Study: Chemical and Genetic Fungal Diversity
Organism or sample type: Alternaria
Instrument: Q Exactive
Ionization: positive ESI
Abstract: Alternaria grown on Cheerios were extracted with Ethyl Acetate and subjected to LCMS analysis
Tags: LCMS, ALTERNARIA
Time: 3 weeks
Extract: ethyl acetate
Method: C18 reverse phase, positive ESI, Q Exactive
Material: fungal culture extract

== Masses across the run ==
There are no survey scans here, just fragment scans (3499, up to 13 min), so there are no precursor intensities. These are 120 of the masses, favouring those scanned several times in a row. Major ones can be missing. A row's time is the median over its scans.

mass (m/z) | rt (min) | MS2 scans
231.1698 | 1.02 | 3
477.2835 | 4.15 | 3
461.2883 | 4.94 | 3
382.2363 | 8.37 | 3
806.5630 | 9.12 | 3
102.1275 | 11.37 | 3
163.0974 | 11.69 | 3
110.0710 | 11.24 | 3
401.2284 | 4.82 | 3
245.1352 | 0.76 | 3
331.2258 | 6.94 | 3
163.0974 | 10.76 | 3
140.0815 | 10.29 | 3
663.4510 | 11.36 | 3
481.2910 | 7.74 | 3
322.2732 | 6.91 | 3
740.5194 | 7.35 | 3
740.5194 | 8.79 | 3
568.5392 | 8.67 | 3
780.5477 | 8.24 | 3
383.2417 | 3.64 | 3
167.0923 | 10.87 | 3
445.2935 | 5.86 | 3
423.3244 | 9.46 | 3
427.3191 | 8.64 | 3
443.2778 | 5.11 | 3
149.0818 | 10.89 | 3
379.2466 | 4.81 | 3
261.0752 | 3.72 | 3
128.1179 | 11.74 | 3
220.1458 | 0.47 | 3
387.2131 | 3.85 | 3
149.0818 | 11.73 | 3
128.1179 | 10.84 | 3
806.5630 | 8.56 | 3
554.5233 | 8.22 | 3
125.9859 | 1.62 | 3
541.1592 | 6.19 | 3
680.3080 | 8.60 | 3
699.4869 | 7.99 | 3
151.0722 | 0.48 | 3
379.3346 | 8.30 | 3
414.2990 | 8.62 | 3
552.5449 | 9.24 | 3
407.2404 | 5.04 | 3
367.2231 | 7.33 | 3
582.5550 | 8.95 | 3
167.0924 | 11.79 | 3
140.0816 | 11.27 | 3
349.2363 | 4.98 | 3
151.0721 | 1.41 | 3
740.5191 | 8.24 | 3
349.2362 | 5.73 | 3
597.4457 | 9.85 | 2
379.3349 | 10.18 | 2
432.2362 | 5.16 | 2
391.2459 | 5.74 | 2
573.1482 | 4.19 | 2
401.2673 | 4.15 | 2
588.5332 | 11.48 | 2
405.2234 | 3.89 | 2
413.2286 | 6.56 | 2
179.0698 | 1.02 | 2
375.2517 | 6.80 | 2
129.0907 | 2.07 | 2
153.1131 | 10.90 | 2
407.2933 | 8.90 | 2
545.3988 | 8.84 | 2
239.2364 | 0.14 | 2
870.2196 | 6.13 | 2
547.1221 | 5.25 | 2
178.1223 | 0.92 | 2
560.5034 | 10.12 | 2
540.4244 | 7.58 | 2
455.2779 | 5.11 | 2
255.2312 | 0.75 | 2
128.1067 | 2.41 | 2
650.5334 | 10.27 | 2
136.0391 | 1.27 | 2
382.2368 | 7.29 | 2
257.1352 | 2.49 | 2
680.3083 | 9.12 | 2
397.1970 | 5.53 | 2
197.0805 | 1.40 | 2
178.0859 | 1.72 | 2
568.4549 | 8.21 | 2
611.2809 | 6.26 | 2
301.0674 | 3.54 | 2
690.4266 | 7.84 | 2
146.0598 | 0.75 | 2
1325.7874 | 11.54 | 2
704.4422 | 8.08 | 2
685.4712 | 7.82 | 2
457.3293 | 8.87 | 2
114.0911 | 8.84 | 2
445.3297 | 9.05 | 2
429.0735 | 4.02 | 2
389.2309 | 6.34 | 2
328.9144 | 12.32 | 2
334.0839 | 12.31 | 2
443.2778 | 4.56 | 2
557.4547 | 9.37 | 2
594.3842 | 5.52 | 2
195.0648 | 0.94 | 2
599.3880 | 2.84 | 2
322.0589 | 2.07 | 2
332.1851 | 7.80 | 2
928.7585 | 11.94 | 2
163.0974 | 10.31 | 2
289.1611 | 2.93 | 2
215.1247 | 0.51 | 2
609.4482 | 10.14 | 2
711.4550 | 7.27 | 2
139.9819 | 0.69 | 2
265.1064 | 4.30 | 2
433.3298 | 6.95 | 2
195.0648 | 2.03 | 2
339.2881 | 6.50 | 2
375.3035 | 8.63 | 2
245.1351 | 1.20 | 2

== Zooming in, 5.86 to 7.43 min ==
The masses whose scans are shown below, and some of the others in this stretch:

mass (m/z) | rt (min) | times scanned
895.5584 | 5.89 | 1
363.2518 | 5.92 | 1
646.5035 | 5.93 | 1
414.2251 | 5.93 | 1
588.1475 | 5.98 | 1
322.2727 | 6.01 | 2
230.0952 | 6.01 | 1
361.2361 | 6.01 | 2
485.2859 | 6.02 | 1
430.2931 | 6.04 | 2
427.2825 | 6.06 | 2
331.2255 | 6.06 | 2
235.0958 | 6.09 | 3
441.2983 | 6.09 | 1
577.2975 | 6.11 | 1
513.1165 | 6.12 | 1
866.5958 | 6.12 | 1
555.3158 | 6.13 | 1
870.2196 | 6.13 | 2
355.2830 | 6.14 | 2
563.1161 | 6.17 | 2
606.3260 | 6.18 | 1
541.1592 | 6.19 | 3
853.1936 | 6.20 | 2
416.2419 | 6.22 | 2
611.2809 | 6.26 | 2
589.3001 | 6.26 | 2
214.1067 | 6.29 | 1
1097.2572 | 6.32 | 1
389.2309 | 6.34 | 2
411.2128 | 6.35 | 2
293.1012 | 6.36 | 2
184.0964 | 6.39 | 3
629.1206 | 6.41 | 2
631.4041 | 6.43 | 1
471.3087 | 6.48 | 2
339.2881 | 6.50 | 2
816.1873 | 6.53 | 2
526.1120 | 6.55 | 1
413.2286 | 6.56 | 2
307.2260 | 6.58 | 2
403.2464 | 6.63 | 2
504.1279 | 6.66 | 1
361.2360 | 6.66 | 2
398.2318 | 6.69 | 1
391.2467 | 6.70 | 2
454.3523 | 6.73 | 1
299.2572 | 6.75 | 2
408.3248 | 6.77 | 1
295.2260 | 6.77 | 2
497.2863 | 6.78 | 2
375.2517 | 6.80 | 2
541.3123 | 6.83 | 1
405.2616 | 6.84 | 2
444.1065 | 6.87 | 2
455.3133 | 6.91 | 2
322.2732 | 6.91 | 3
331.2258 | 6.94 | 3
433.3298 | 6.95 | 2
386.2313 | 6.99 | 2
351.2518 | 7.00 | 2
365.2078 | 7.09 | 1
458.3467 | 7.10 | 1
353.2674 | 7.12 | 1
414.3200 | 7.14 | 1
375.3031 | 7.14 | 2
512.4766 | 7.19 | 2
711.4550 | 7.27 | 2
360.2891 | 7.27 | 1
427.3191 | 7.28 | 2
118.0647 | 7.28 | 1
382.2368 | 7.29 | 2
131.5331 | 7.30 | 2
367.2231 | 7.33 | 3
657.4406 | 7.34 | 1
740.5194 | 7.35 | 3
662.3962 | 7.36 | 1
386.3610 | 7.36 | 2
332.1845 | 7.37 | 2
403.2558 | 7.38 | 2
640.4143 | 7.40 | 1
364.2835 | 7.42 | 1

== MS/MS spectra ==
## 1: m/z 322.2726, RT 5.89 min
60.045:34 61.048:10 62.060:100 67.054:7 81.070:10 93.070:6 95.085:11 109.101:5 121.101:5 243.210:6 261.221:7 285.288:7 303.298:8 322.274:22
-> Tentatively the lipid NAE 18:3 (C20H35NO2, [M+H]+). Confidence 0.94.
Peak assignments: 60.045 C2H6NO+; 62.060 C2H8NO+; 67.054 C5H7+; 81.070 C6H9+; 93.070 C7H9+; 95.085 C7H11+; 109.101 C8H13+; 243.210 C18H27+; 261.221 C18H29O+ loss of C2H7NO; 322.274 precursor

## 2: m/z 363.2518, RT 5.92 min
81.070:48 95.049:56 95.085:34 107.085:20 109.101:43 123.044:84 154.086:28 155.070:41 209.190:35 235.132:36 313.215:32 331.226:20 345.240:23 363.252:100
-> The ion is C22H35O4+. Confidence 1.00. Likely class: Prenol lipids.
Peak assignments: 81.070 C6H9+; 95.049 C6H7O+; 95.085 C7H11+; 107.085 C8H11+; 109.101 C8H13+; 123.044 C7H7O2+; 155.070 C8H11O3+; 209.190 C14H25O+; 235.132 C14H19O3+; 313.215 C21H29O2+; 331.226 C21H31O3+ loss of CH4O; 363.252 precursor

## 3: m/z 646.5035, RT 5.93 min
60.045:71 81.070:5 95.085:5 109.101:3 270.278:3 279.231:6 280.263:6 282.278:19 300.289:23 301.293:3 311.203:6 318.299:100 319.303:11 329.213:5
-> Low-mass fragments fit 95.085 C7H11+, 60.045 C2H6NO+. Formula candidates: C39H68NO6+ 0.47. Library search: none.

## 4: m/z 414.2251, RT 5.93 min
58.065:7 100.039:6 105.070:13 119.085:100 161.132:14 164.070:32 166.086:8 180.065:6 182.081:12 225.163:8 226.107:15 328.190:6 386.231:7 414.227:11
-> The ion is C24H32NO5+. Confidence 0.98.
Peak assignments: 58.065 C3H8N+; 100.039 C4H6NO2+; 105.070 C8H9+; 119.085 C9H11+; 161.132 C12H17+; 164.070 C9H10NO2+; 166.086 C9H12NO2+; 180.065 C9H10NO3+; 182.081 C9H12NO3+; 225.163 C17H21+; 226.107 C11H16NO4+; 328.190 C20H26NO3+ loss of C4H6O2; 386.231 C23H32NO4+ loss of CO; 414.227 precursor

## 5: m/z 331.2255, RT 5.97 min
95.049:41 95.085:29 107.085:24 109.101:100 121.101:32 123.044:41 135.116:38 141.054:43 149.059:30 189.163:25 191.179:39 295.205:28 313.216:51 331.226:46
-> The ion is C21H31O3+. Confidence 1.00. Likely class: Prenol lipids.
Peak assignments: 95.049 C6H7O+; 95.085 C7H11+; 107.085 C8H11+; 109.101 C8H13+; 123.044 C7H7O2+; 135.116 C10H15+; 141.054 C7H9O3+; 149.059 C9H9O2+; 189.163 C14H21+; 191.179 C14H23+; 295.205 C21H27O+ loss of 2 H2O; 313.216 C21H29O2+ loss of H2O; 331.226 precursor

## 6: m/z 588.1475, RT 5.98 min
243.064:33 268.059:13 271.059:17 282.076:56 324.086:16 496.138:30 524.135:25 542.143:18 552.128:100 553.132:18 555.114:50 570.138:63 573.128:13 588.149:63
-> Ion C31H26NO11+, likely [M+H]+ of C31H25NO11; structure open. Confidence 0.95.
Peak assignments: 243.064 C14H11O4+; 268.059 C15H10NO4+; 271.059 C15H11O5+; 282.076 C16H12NO4+; 324.086 C18H14NO5+; 496.138 C29H22NO7+ loss of C2H4O4; 542.143 C30H24NO9+ loss of CH2O2; 552.128 C31H22NO9+ loss of 2 H2O; 555.114 C30H21NO10+•; 570.138 C31H24NO10+ loss of H2O; 588.149 precursor

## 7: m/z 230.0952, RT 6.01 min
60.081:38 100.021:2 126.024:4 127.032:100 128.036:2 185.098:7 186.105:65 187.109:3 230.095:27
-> Ergothioneine, C9H16N3O2S, [M]+, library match (level 2). SMILES C[N+](C)(C)C(Cc1c[nH]c(=S)[nH]1)C(=O)O. Compound class: Carboxylic acids and derivatives.
Peak assignments: 60.081 C3H10N+ protonated trimethylamine; 127.032 C5H7N2S+; 186.105 C8H16N3S+ loss of CO2; 230.095 precursor

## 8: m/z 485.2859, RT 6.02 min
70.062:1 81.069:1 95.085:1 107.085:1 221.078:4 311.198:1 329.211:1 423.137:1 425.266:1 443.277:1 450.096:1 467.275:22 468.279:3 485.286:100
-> Ion C27H42NaO6+, likely [M+Na]+ of C27H42O6; structure open. Confidence 0.95. Likely class: Steroids and steroid derivatives.
Ranked candidates for C27H42O6 [M+Na]+: 3-dehydroecdysone, CC(C(O)CCC(C)(C)O)C1CCC2(O)C3=CC(=O)C4CC(=O)C(O)CC4(C)C3CCC12C (0.15); Podecdysone B, CC(C)(O)CCC(O)C(C)(O)C1CC=C2C3=C(CCC21C)C1(C)CC(O)C(O)CC1C(=O)C3 (0.07); shidasterone, CC1(C)CCC(C(C)(O)C2CCC3(O)C4=CC(=O)C5CC(O)C(O)CC5(C)C4CCC23C)O1 (0.06); not listed (0.72)
Peak assignments: 221.078 C10H14NaO4+; 329.211 C21H29O3+; 425.266 C25H38NaO4+ loss of C2H4O2; 467.275 C27H40NaO5+ loss of H2O; 485.286 precursor

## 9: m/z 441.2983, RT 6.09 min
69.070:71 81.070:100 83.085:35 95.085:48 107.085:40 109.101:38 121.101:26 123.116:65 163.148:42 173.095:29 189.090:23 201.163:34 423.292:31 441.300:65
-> The ion is C28H41O4+. Confidence 0.93.
Peak assignments: 69.070 C5H9+; 81.070 C6H9+; 83.085 C6H11+; 95.085 C7H11+; 107.085 C8H11+; 109.101 C8H13+; 123.116 C9H15+; 163.148 C12H19+; 173.095 C12H13O+; 189.090 C12H13O2+; 201.163 C15H21+; 441.300 precursor

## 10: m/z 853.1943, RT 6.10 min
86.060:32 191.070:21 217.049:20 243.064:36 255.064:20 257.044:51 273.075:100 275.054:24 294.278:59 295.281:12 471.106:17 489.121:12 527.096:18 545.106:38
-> Low-mass fragments fit 86.060 C4H8NO+. No formula scored well. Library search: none.

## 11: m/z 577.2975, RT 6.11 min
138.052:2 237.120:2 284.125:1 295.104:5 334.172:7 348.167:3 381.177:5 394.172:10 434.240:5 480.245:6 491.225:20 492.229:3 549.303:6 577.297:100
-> Ion C30H42N4NaO6+, likely [M+Na]+ of C30H42N4O6; structure open. Confidence 0.95. Likely class: Peptidomimetics.
Ranked candidates for C30H42N4O6 [M+Na]+: CC(C)CC1OC(=O)C2CCCN2C(=O)C(C(C)C)NC(=O)C2CCCN2C(=O)C(Cc2ccccc2)NC1=O (in silico) (0.12); CCC(C)C1NC(=O)C(Cc2ccccc2)OC(=O)C2CCCN2C(=O)C(C(C)C)NC(=O)C2CCCN2C1=O (in silico) (0.05); not listed (0.83)
Peak assignments: 138.052 C5H9NNaO2+; 237.120 C10H18N2NaO3+; 284.125 C15H19NNaO3+; 295.104 C15H16N2NaO3+; 334.172 C15H25N3NaO4+; 348.167 C19H23N3NaO2+; 394.172 C20H25N3NaO4+; 434.240 C24H33N3NaO3+; 480.245 C25H35N3NaO5+ loss of C5H7NO; 491.225 C25H32N4NaO5+ loss of C5H10O; 549.303 C29H42N4NaO5+ loss of CO; 577.297 precursor

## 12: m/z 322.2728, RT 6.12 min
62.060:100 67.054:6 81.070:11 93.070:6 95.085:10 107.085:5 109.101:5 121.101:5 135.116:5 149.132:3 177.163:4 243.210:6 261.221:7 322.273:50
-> The ion is C20H36NO2+. Confidence 1.00. Likely class: Organonitrogen compounds.
Peak assignments: 62.060 C2H8NO+; 67.054 C5H7+; 81.070 C6H9+; 93.070 C7H9+; 95.085 C7H11+; 107.085 C8H11+; 109.101 C8H13+; 135.116 C10H15+; 243.210 C18H27+; 261.221 C18H29O+ loss of C2H7NO; 322.273 precursor

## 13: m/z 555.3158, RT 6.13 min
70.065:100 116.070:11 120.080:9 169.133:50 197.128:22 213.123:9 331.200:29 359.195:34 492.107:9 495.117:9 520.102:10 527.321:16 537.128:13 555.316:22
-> Comes out with scan 11, and together they fit one molecule, C30H42N4O6, as [M+Na]+ there and [M+H]+ here. So this ion is probably C30H43N4O6+.
Peak assignments: 70.065 C4H8N+; 116.070 C5H10NO2+; 120.080 C8H10N+; 169.133 C9H17N2O+; 197.128 C10H17N2O2+; 213.123 C10H17N2O3+; 331.200 C19H27N2O3+; 359.195 C20H27N2O4+; 527.321 C29H43N4O5+ loss of CO; 555.316 precursor

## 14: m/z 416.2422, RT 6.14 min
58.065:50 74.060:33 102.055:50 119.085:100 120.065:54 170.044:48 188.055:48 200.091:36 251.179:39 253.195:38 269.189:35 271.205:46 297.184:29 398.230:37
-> Ion C24H34NO5+, likely [M+H]+ of C24H33NO5; structure open. Confidence 0.86.
Peak assignments: 58.065 C3H8N+; 74.060 C3H8NO+; 102.055 C4H8NO2+; 119.085 C9H11+; 120.065 C4H10NO3+; 170.044 C7H8NO4+; 188.055 C7H10NO5+; 200.091 C9H14NO4+; 251.179 C19H23+; 253.195 C19H25+; 269.189 C19H25O+; 271.205 C19H27O+; 297.184 C20H25O2+

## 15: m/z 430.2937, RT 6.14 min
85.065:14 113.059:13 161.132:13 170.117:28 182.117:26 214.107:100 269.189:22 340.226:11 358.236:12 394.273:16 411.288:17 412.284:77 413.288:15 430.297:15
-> Level 3: C26H39NO4 | [M+H]+ | CCC(C)c1c(O)c(C(=O)C2C3C(C)CC(C)CC3C=CC2C2(C)OC2C)c(O)n1C or isomer.
Peak assignments: 161.132 C12H17+; 170.117 C9H16NO2+; 182.117 C10H16NO2+; 214.107 C10H16NO4+; 340.226 C22H30NO2+ loss of C4H10O2; 358.236 C22H32NO3+ loss of C4H8O; 394.273 C26H36NO2+ loss of 2 H2O; 412.284 C26H38NO3+ loss of H2O; 430.297 precursor

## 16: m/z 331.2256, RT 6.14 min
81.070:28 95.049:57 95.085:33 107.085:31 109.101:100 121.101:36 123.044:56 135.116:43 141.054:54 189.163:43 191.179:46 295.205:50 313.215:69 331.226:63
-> Ion C21H31O3+, likely [M+H]+ of C21H30O3; structure open. Confidence 0.89. Likely class: Prenol lipids.
Peak assignments: 81.070 C6H9+; 95.049 C6H7O+; 95.085 C7H11+; 107.085 C8H11+; 109.101 C8H13+; 123.044 C7H7O2+; 135.116 C10H15+; 141.054 C7H9O3+; 189.163 C14H21+; 191.179 C14H23+; 295.205 C21H27O+ loss of 2 H2O; 313.215 C21H29O2+ loss of H2O; 331.226 precursor

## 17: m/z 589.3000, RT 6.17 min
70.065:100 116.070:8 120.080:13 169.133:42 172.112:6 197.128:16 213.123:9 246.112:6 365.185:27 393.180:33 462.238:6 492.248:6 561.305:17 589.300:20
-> Ion C33H41N4O6+, likely [M+H]+ of C33H40N4O6; structure open. Confidence 1.00. Likely class: Peptidomimetics.
Ranked candidates for C33H40N4O6 [M+H]+: CC(C)C1NC(=O)C2CCCN2C(=O)C(Cc2ccccc2)NC(=O)C(Cc2ccccc2)OC(=O)C2CCCN2C1=O (in silico) (0.21); not listed (0.79)
Peak assignments: 70.065 C4H8N+; 116.070 C5H10NO2+; 120.080 C8H10N+; 169.133 C9H17N2O+; 172.112 C12H14N+; 197.128 C10H17N2O2+; 213.123 C10H17N2O3+; 246.112 C14H16NO3+; 365.185 C22H25N2O3+; 393.180 C23H25N2O4+; 462.238 C27H32N3O4+; 492.248 C28H34N3O5+ loss of C5H7NO; 561.305 C32H41N4O5+ loss of CO; 589.300 precursor

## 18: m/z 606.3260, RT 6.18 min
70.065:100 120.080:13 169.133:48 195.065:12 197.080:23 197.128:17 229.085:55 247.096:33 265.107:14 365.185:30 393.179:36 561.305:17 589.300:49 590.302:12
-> Appears at about the same time as scan 17, and the two masses fit one molecule, C33H40N4O6, as [M+H]+ there and [M+NH4]+ here. So this ion is probably C33H44N5O6+.
Ranked candidates for C33H40N4O6 [M+NH4]+: CC(C)C1NC(=O)C2CCCN2C(=O)C(Cc2ccccc2)NC(=O)C(Cc2ccccc2)OC(=O)C2CCCN2C1=O (in silico) (0.22); not listed (0.78)
Peak assignments: 70.065 C4H8N+; 120.080 C8H10N+; 169.133 C9H17N2O+; 195.065 C10H11O4+; 197.080 C10H13O4+; 197.128 C10H17N2O2+; 229.085 C14H13O3+; 247.096 C14H15O4+; 365.185 C22H25N2O3+; 393.179 C23H25N2O4+; 561.305 C32H41N4O5+ loss of CH3NO; 589.300 C33H41N4O6+ loss of NH3

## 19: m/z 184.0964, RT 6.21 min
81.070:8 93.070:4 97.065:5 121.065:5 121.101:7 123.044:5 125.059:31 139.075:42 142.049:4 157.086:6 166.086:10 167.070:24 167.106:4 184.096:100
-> Ion C9H14NO3+, likely [M+H]+ of C9H13NO3; structure open. Confidence 0.93.
Ranked candidates for C9H13NO3 [M+H]+: 3-Aipta, CC(=O)C1=C(O)C(C(C)C)NC1=O (0.20); not listed (0.80)
Peak assignments: 81.070 C6H9+; 93.070 C7H9+ loss of C2H5NO3; 97.065 C6H9O+ loss of C3H5NO2; 121.065 C8H9O+ loss of CH5NO2; 123.044 C7H7O2+ loss of C2H7NO; 125.059 C7H9O2+ loss of C2H5NO; 139.075 C8H11O2+ loss of CH3NO; 142.049 C6H8NO3+ loss of C3H6; 157.086 C8H13O3+ loss of HCN; 166.086 C9H12NO2+ loss of H2O; 167.070 C9H11O3+ loss of NH3; 184.096 precursor

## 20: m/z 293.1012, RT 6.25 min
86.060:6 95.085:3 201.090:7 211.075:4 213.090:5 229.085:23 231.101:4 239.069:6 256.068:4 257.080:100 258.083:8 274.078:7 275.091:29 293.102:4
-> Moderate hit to Altenuene, COc1cc(O)c2c(c1)C1=CC(O)C(O)CC1(C)OC2=O; C15H16O6 as [M+H]+. The formula is firmer than the structure. Class: Benzopyrans.
Peak assignments: 201.090 C13H13O2+ loss of C2H4O4; 211.075 C14H11O2+; 213.090 C14H13O2+ loss of CH4O4; 229.085 C14H13O3+ loss of CH2O2 + H2O; 231.101 C14H15O3+ loss of CH2O3; 239.069 C15H11O3+ loss of 3 H2O; 257.080 C15H13O4+ loss of 2 H2O; 275.091 C15H15O5+ loss of H2O; 293.102 precursor

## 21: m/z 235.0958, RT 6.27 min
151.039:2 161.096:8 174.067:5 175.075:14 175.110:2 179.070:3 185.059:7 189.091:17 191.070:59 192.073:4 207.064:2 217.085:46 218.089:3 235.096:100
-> Ion C13H15O4+, likely [M+H]+ of C13H14O4; structure open. Confidence 0.83.
Peak assignments: 161.096 C11H13O+ loss of C2H2O3; 175.075 C11H11O2+ loss of C2H4O2; 179.070 C10H11O3+ loss of C3H4O; 185.059 C12H9O2+; 189.091 C12H13O2+ loss of CH2O2; 191.070 C11H11O3+ loss of C2H4O; 217.085 C13H13O3+ loss of H2O; 235.096 precursor

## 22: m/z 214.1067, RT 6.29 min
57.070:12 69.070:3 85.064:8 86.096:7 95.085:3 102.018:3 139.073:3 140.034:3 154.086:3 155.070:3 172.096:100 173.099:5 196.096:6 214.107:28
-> The ion is C10H16NO4+. Confidence 1.00.
Peak assignments: 57.070 C4H9+; 85.064 C5H9O+; 86.096 C5H12N+; 172.096 C8H14NO3+ loss of C2H2O; 196.096 C10H14NO3+ loss of H2O; 214.107 precursor

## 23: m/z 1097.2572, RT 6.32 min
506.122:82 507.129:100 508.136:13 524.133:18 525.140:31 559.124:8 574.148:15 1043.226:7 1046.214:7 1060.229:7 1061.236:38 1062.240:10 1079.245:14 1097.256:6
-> Precursor loses H2O to 1079.245, 2 H2O to 1061.236. No formula scored well. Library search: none.

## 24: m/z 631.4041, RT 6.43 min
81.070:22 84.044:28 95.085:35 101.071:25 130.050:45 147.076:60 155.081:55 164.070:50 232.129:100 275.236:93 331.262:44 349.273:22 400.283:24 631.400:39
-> Ion C34H55N4O7+, likely [M+H]+ of C34H54N4O7; structure open. Confidence 0.95.
Ranked candidates for C34H54N4O7 [M+H]+: C=C1NC(=O)C(C)C(CCC(C)C(=O)C=CC(C)=CCCC(C)CCCC)OC(=O)C(CCC(N)=O)NC(=O)C(C)CNC1=O (in silico) (0.13); not listed (0.87)
Peak assignments: 81.070 C6H9+; 84.044 C4H6NO+; 95.085 C7H11+; 101.071 C4H9N2O+; 130.050 C5H8NO3+; 147.076 C5H11N2O3+; 155.081 C7H11N2O2+; 164.070 C9H10NO2+; 232.129 C9H18N3O4+; 275.236 C19H31O+; 331.262 C22H35O2+; 349.273 C22H37O3+; 400.283 C25H38NO3+; 631.400 precursor

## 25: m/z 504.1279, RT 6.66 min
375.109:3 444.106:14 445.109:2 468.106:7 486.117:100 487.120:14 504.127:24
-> Ion formula probably C27H22NO9+. Confidence 0.51.
Peak assignments: 444.106 C25H18NO7+ loss of C2H4O2; 468.106 C27H18NO7+ loss of 2 H2O; 486.117 C27H20NO8+ loss of H2O; 504.127 precursor

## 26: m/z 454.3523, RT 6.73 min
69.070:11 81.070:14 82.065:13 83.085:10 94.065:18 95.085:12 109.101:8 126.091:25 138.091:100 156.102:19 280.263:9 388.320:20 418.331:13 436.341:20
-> The ion is C26H48NO5+. Confidence 0.93.
Peak assignments: 69.070 C5H9+; 81.070 C6H9+; 82.065 C5H8N+; 83.085 C6H11+; 94.065 C6H8N+; 95.085 C7H11+; 109.101 C8H13+; 126.091 C7H12NO+; 138.091 C8H12NO+; 156.102 C8H14NO2+; 280.263 C18H34NO+; 388.320 C25H42NO2+; 418.331 C26H44NO3+ loss of 2 H2O; 436.341 C26H46NO4+ loss of H2O

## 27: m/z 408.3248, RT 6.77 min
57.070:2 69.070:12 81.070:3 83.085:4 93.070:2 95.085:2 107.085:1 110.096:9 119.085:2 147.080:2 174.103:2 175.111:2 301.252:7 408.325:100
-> Ion formula probably C28H42NO+. Confidence 0.59.
Peak assignments: 57.070 C4H9+; 69.070 C5H9+; 81.070 C6H9+; 83.085 C6H11+; 93.070 C7H9+; 95.085 C7H11+; 107.085 C8H11+; 110.096 C7H12N+; 119.085 C9H11+; 147.080 C10H11O+; 174.103 C12H14O+•; 175.111 C12H15O+; 301.252 C21H33O+; 408.325 precursor

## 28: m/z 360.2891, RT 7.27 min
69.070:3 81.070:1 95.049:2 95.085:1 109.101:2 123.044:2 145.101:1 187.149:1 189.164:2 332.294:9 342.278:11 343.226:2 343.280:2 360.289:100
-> The ion is C23H38NO2+. Confidence 0.99.
Peak assignments: 69.070 C5H9+; 81.070 C6H9+; 95.049 C6H7O+; 95.085 C7H11+; 109.101 C8H13+; 123.044 C7H7O2+; 145.101 C11H13+; 332.294 C22H38NO+ loss of CO; 342.278 C23H36NO+ loss of H2O; 360.289 precursor

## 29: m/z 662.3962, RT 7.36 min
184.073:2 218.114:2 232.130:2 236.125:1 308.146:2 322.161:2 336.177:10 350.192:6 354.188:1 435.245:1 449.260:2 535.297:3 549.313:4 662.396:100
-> Level 3: related to the [M+Na]+ ion of a known compound, CCC(C)C1C(=O)OC(C(C)C)C(=O)N(C)C(C(C)C)C(=O)OC(C(C)C)C(=O)N(C)C(C(C)C)C(=O)OC(CC(C)C)C(=O)N1C, with -C2H4 (-28.0313 Da). (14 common, 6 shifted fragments) Formula C33H57N3O9, [M+Na]+. Treat the relationship as a lead only.
Peak assignments: 218.114 C11H17NNaO2+; 232.130 C12H19NNaO2+; 236.125 C11H19NNaO3+; 322.161 C15H25NNaO5+; 336.177 C16H27NNaO5+; 354.188 C16H29NNaO6+; 435.245 C21H36N2NaO6+; 449.260 C22H38N2NaO6+; 535.297 C26H44N2NaO8+; 549.313 C27H46N2NaO8+; 662.396 precursor

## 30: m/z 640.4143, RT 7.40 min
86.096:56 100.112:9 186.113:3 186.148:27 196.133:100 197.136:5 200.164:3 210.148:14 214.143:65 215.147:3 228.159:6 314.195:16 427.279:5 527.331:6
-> Comes out with scan 29, and together they fit one molecule, C33H57N3O9, as [M+Na]+ there and [M+H]+ here. C33H57N3O9, seen as [M+H]+. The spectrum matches Enniatin B, CC(C)C1OC(=O)C(C(C)C)N(C)C(=O)C(C(C)C)OC(=O)C(C(C)C)N(C)C(=O)C(C(C)C)OC(=O)C(C(C)C)N(C)C1=O (MSI level 2). Compound class: Organic acids and derivatives > Peptidomimetics.
Peak assignments: 86.096 C5H12N+; 186.148 C10H20NO2+; 196.133 C11H18NO2+; 214.143 C11H20NO3+; 314.195 C16H28NO5+; 427.279 C22H39N2O6+; 527.331 C27H47N2O8+

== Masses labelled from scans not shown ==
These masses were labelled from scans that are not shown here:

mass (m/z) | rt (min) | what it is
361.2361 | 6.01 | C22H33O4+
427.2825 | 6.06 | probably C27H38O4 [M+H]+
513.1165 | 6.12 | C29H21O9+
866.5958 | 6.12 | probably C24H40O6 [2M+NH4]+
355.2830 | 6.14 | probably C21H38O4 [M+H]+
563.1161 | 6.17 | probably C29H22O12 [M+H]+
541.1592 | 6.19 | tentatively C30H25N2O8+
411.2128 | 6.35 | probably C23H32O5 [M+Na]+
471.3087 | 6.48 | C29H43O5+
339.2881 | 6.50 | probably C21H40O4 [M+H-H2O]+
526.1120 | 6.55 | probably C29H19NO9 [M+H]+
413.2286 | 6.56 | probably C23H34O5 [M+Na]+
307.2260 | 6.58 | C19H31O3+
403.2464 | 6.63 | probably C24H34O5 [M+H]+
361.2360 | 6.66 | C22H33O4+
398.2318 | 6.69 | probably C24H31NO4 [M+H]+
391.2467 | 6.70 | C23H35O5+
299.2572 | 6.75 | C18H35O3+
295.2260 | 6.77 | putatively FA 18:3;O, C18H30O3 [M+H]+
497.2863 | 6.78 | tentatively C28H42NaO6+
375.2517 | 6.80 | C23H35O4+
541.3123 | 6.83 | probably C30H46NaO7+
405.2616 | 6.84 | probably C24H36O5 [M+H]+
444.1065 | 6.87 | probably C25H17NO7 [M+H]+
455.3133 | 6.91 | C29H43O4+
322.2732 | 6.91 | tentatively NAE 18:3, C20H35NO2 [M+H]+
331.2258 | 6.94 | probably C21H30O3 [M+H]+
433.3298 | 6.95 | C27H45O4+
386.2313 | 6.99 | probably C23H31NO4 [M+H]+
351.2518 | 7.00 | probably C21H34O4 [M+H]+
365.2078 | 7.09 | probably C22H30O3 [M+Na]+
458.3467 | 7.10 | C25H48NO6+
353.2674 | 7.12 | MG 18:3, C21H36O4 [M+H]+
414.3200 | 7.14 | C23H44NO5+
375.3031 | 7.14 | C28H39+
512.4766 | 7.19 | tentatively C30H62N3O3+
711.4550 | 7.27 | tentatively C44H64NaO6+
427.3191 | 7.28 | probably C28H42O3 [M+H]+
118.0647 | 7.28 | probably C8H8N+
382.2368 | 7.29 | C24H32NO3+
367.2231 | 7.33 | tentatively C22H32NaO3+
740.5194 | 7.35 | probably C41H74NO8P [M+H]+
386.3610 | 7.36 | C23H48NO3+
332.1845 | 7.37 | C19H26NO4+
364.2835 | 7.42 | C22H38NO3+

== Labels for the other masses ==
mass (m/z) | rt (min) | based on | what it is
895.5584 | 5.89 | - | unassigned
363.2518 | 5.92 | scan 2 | C22H35O4+
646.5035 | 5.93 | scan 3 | unassigned
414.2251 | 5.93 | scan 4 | C24H32NO5+
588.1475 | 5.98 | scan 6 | probably C31H25NO11 [M+H]+
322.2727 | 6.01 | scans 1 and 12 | tentatively NAE 18:3, C20H35NO2 [M+H]+
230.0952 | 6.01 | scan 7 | putatively Ergothioneine, C9H16N3O2S [M]+
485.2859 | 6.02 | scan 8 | probably C27H42O6 [M+Na]+
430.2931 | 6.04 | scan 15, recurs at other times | tentatively CCC(C)c1c(O)c(C(=O)C2C3C(C)CC(C)CC3C=CC2C2(C)OC2C)c(O)n1C or an isomer, C26H39NO4 [M+H]+ (perhaps background, or a peak's tail)
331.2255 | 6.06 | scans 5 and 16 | probably C21H30O3 [M+H]+
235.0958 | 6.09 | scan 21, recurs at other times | probably C13H14O4 [M+H]+ (perhaps background, or a peak's tail)
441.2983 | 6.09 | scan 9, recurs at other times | C28H41O4+ (perhaps background, or a peak's tail)
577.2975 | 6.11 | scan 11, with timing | probably [M+Na]+ of the molecule that gives 555.3158 (C30H42N4O6)
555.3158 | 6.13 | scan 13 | probably C30H42N4O6 [M+H]+
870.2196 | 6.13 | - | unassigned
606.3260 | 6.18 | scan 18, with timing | probably [M+NH4]+ of the molecule that gives 589.3001 (C33H40N4O6)
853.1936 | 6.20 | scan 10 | unassigned
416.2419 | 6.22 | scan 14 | probably C24H33NO5 [M+H]+
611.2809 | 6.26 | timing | probably [M+Na]+ of the molecule that gives 589.3001 (C33H40N4O6)
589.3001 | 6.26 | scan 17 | probably C33H40N4O6 [M+H]+
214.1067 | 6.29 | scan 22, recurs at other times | C10H16NO4+ (perhaps background, or a peak's tail)
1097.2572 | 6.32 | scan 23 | unassigned
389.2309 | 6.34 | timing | probably [M+H]+ of the molecule that gives 411.2128 (C23H32O5)
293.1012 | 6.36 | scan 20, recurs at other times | tentatively Altenuene or an isomer, C15H16O6 [M+H]+ (perhaps background, or a peak's tail)
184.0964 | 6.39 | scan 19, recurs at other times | probably C9H13NO3 [M+H]+ (perhaps background, or a peak's tail)
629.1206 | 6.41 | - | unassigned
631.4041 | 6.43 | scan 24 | probably C34H54N4O7 [M+H]+
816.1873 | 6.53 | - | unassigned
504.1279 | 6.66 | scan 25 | tentatively C27H22NO9+
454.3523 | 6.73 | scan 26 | C26H48NO5+
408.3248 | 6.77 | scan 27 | tentatively C28H42NO+
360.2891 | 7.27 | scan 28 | C23H38NO2+
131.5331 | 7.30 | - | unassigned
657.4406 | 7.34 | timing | probably [M+NH4]+ of the molecule that gives 640.4143 (putatively Enniatin B)
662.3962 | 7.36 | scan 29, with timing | probably [M+Na]+ of the molecule that gives 640.4143 (putatively Enniatin B)
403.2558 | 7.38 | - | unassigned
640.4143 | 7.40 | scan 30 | putatively Enniatin B, C33H57N3O9 [M+H]+

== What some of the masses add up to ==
- At 6.13 min, 2 masses probably come from one molecule, C30H42N4O6: 555.3158 [M+H]+ and 577.2975 [M+Na]+.
- At 6.26 min, 3 masses probably come from one molecule, C33H40N4O6: 589.3001 [M+H]+, 611.2809 [M+Na]+ and 606.3260 [M+NH4]+.
- At 6.35 min, 2 masses probably come from one molecule, C23H32O5: 411.2128 [M+Na]+ and 389.2309 [M+H]+.
- At 7.40 min, 3 masses probably come from one molecule, putatively Enniatin B (C33H57N3O9): 640.4143 [M+H]+, 662.3962 [M+Na]+ and 657.4406 [M+NH4]+.